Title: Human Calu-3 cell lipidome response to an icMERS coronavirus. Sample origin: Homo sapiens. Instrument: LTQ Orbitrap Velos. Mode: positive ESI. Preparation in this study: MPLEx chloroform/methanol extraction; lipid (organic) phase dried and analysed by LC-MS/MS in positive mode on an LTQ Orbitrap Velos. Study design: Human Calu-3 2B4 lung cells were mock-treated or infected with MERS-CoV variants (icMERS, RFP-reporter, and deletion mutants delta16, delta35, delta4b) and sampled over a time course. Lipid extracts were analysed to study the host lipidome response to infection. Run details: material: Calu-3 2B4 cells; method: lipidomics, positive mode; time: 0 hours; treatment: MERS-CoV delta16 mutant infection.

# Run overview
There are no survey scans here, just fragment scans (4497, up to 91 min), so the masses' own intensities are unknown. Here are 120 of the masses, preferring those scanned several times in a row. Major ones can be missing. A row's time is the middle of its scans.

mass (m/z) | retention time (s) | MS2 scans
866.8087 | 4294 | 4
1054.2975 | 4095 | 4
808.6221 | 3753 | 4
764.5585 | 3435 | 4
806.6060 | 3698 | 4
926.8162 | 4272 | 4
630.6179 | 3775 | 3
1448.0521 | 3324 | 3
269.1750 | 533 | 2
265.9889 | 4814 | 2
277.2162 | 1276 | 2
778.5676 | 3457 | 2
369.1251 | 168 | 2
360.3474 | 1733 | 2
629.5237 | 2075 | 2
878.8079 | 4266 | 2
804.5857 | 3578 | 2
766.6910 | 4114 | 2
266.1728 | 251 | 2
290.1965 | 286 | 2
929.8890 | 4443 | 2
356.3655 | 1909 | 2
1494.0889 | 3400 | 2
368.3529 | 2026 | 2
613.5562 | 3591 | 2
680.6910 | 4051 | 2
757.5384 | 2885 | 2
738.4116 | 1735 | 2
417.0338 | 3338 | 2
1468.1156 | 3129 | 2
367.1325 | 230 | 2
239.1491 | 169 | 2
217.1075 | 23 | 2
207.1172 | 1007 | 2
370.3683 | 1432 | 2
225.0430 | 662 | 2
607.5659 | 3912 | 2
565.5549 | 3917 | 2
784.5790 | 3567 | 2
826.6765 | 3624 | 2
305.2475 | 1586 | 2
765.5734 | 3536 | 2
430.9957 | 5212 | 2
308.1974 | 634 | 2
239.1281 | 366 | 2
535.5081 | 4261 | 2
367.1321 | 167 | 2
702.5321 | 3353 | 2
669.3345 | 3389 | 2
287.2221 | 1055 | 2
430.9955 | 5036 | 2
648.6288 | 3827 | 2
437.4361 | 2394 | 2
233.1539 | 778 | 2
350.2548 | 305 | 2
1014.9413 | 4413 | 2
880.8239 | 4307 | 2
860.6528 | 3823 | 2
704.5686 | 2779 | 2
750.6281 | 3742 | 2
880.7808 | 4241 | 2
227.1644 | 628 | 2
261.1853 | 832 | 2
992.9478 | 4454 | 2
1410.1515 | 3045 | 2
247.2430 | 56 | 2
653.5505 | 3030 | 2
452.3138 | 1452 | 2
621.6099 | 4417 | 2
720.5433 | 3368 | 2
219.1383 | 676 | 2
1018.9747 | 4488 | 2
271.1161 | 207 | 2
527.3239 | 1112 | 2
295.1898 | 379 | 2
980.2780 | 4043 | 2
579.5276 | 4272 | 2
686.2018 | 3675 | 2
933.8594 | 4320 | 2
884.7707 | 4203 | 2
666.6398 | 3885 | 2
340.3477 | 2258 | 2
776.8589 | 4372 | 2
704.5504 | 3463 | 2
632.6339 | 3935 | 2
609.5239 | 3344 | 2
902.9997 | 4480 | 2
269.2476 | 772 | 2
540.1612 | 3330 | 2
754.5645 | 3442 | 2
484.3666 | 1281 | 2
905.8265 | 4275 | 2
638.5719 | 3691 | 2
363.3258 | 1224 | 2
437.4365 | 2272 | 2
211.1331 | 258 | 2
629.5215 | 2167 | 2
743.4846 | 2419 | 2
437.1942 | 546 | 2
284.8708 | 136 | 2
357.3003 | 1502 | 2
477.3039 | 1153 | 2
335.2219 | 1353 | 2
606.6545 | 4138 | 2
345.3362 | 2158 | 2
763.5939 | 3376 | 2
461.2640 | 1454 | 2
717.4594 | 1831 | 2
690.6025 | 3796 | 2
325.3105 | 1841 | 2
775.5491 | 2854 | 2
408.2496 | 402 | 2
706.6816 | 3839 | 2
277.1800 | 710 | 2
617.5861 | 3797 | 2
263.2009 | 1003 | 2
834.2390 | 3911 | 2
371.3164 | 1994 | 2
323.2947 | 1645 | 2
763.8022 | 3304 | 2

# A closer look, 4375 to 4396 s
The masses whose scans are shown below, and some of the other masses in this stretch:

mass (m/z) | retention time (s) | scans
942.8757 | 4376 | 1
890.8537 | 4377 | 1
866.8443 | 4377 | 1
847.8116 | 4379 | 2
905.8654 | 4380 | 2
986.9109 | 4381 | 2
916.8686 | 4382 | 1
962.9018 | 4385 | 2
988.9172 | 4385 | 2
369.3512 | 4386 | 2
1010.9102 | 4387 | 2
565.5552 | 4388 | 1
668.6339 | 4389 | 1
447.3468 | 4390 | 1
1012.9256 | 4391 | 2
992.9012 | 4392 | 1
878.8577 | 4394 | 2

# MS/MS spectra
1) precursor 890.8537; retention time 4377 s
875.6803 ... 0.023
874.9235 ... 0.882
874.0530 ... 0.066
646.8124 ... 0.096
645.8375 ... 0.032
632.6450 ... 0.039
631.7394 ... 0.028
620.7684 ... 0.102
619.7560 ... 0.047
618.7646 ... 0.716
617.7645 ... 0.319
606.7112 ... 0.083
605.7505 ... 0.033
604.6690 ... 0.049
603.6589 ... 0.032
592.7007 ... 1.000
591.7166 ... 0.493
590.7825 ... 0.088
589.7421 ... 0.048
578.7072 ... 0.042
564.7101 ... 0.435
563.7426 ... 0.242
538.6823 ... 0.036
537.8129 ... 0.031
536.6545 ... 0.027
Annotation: Ion formula probably C57H112NO5+. A better scan would help confirm this.

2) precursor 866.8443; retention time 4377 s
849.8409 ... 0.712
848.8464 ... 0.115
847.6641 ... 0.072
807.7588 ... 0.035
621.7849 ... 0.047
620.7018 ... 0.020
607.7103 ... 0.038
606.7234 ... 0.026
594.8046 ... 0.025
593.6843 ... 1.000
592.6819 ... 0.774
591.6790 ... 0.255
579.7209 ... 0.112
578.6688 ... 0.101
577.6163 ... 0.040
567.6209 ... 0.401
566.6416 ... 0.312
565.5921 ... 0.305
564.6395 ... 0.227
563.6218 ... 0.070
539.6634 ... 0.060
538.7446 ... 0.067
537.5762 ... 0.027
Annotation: Ion formula probably C55H110NO5+. What was isolated is the M+2 isotope of that ion.

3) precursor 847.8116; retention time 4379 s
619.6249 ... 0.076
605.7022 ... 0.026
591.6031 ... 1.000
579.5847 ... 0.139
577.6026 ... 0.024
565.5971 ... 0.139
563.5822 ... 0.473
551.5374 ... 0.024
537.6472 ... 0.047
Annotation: Ion formula probably C55H107O5+. A better scan would help confirm this.

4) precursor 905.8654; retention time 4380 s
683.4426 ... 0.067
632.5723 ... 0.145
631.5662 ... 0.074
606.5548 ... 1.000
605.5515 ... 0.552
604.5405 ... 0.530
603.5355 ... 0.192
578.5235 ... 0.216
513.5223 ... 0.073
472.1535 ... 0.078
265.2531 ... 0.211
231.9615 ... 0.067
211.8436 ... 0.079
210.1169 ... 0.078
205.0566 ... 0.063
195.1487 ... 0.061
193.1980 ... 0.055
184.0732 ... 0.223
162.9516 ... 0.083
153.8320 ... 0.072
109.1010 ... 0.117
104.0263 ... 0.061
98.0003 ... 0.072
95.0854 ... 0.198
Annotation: Ion formula probably C57H113N2O5+. A better scan would help confirm this.

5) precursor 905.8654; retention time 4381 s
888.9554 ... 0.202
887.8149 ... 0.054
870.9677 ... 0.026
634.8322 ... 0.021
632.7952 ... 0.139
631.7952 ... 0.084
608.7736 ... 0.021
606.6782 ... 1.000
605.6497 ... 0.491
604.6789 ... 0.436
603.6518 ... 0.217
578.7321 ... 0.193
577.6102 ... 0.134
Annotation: Ion formula probably C57H113N2O5+. A better scan would help confirm this.

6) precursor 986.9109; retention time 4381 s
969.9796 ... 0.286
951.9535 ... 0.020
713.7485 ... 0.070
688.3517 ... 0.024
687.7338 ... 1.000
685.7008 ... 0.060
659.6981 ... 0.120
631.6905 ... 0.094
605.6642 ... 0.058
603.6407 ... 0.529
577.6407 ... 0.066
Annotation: The ion is C63H120NO6+. A better scan would help confirm this.

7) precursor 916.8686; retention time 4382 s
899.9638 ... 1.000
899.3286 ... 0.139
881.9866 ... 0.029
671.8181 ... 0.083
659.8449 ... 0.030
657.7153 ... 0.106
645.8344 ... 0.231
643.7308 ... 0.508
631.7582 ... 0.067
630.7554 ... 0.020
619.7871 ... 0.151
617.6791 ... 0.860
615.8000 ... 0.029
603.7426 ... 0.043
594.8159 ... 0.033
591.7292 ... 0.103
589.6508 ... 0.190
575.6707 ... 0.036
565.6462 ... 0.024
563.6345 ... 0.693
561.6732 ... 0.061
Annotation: Ion formula probably C59H114NO5+. A better scan would help confirm this.

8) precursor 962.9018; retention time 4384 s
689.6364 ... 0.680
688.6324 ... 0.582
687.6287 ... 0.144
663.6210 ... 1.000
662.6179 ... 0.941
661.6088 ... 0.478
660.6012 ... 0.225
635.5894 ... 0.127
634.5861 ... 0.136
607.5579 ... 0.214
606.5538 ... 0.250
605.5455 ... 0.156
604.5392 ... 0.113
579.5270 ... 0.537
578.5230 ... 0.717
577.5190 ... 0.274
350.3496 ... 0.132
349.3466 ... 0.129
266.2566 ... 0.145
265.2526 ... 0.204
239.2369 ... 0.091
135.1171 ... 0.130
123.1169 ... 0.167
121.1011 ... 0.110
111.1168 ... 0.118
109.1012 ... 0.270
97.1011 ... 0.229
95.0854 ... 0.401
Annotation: Ion formula probably C61H118NO6+. What was isolated is the M+2 isotope of that ion.

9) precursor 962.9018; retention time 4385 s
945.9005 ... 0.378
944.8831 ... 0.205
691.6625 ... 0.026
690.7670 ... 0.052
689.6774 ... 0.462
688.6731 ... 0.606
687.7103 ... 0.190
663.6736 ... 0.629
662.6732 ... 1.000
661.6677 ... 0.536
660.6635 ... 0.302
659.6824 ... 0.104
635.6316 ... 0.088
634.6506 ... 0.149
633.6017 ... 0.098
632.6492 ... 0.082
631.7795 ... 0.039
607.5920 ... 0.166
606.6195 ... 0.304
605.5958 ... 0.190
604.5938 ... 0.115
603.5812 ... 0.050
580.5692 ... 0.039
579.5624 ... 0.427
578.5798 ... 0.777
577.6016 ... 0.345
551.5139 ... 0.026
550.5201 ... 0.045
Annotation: Ion formula probably C61H118NO6+. What was isolated is the M+2 isotope of that ion.

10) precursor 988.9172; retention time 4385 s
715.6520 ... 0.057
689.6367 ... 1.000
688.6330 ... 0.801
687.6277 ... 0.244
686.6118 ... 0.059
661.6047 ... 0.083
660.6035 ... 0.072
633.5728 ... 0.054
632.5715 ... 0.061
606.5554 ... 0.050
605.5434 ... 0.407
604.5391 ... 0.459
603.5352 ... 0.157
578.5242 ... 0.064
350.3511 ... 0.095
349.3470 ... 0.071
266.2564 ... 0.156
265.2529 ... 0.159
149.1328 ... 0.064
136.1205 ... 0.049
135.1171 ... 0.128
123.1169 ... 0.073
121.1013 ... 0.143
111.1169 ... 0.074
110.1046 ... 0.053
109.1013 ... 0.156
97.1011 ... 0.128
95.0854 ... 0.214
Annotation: Ion formula probably C63H120NO6+. What was isolated is the M+2 isotope of that ion.

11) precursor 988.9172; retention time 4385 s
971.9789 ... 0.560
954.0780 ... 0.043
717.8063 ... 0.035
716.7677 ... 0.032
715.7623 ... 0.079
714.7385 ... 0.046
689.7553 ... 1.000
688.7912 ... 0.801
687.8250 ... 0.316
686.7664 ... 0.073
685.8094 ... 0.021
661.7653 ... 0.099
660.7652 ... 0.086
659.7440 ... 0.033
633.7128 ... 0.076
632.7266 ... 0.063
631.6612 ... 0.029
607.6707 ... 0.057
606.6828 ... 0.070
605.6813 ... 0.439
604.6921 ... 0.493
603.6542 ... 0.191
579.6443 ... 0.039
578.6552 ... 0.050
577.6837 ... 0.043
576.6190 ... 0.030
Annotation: Ion formula probably C63H120NO6+. What was isolated is the M+2 isotope of that ion.

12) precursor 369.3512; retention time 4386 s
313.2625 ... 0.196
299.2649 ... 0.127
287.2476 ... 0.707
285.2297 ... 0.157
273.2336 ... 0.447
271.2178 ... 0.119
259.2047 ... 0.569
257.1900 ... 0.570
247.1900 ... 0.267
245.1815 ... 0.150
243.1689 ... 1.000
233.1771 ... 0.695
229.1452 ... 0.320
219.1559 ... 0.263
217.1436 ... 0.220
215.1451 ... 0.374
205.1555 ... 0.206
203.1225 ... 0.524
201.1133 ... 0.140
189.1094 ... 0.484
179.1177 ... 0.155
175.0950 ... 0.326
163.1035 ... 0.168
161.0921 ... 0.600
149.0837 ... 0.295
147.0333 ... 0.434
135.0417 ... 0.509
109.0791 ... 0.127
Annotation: The ion is C27H45+. A better scan would help confirm this. Much of the strong signal is not assigned to this ion.

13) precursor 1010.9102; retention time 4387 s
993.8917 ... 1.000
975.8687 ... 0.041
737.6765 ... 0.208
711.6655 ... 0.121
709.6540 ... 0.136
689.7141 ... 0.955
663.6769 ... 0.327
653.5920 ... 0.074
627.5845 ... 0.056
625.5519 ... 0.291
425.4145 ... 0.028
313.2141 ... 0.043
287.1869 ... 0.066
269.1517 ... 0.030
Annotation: Ion formula probably C65H120NO6+.

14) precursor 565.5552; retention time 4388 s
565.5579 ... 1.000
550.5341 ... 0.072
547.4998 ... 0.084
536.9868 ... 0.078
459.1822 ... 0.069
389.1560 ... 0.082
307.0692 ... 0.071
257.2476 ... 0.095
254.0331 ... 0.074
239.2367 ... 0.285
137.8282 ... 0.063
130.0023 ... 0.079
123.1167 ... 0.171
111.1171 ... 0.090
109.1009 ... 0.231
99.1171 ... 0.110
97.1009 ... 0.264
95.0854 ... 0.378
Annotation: Ranked ion formulas (unconfirmed): C37H73O3+, score 0.83. Top candidate: [M+H]+ of C37H72O3. Under C37H73O3+: peaks explained: 257.2476 C16H33O2+, 239.2367 C16H31O+, 123.1167 C9H15+, 111.1171 C8H15+, 109.1009 C8H13+, 99.1171 C7H15+, 97.1009 C7H13+, 95.0854 C7H11+.

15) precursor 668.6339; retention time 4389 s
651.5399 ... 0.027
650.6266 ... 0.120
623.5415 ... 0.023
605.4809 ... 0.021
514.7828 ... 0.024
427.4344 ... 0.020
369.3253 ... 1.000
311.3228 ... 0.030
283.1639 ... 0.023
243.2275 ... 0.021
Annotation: The ion is C45H82NO2+. A better scan would help confirm this. Much of the strong signal is not assigned to this ion.

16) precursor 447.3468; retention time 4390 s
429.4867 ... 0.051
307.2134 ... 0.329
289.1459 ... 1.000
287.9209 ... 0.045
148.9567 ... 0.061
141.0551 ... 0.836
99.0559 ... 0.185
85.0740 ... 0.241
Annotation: Ion formula probably C28H47O4+. A better scan would help confirm this. Much of the strong signal is not assigned to this ion.

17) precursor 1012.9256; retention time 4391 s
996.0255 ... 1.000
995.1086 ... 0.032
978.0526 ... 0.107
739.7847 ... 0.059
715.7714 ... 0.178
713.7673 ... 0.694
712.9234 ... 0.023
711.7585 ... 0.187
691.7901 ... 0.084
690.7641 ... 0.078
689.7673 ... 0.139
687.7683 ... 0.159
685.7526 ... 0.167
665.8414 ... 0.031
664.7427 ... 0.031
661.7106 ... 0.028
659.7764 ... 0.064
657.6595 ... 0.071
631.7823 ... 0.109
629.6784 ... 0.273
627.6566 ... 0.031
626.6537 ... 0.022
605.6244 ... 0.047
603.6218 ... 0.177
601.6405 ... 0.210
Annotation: The ion is C65H122NO6+. A better scan would help confirm this.

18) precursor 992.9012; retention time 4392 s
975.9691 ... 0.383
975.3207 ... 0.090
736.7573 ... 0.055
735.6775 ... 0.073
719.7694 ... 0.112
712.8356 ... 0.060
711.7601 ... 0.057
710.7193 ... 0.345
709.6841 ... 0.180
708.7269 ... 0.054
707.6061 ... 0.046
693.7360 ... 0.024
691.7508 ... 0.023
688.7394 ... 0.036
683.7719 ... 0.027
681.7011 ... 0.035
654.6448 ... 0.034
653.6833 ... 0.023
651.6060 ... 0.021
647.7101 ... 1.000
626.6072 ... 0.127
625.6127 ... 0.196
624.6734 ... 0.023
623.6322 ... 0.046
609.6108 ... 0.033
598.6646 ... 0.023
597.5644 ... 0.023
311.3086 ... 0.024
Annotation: Ion formula probably C65H118NO5+.

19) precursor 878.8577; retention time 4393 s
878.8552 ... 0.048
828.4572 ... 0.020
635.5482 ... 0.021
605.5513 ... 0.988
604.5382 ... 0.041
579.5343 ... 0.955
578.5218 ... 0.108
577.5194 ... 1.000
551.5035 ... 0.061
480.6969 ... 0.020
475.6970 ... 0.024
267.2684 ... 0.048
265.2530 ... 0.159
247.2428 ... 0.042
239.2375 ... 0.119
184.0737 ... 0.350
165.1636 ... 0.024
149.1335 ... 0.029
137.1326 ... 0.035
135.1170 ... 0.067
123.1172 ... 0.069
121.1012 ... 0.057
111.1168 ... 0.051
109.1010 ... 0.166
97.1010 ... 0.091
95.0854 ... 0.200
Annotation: Low-mass fragments fit 135.1170 C10H15+, 123.1172 C9H15+, 121.1012 C9H13+, 111.1168 C8H15+, 109.1010 C8H13+, 97.1010 C7H13+, 95.0854 C7H11+.

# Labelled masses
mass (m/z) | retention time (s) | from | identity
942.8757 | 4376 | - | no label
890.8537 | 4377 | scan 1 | tentatively C57H112NO5+
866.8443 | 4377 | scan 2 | perhaps an isotope peak of C55H110NO5+
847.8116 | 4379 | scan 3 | tentatively C55H107O5+
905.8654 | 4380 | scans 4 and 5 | tentatively C57H113N2O5+
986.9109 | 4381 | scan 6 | probably C63H120NO6+
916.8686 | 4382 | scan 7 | tentatively C59H114NO5+
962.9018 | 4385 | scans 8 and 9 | perhaps an isotope peak of C61H118NO6+
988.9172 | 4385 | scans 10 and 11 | perhaps an isotope peak of C63H120NO6+
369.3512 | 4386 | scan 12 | probably C27H45+ (the spectrum may be mixed)
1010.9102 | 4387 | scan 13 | tentatively C65H120NO6+
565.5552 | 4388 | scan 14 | no label
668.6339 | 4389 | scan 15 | probably C45H82NO2+ (the spectrum may be mixed)
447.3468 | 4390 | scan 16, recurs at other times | tentatively C28H47O4+ (the spectrum may be mixed) (perhaps background, or a peak's tail)
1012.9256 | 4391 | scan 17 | probably C65H122NO6+
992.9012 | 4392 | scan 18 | tentatively C65H118NO5+
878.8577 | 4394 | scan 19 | no label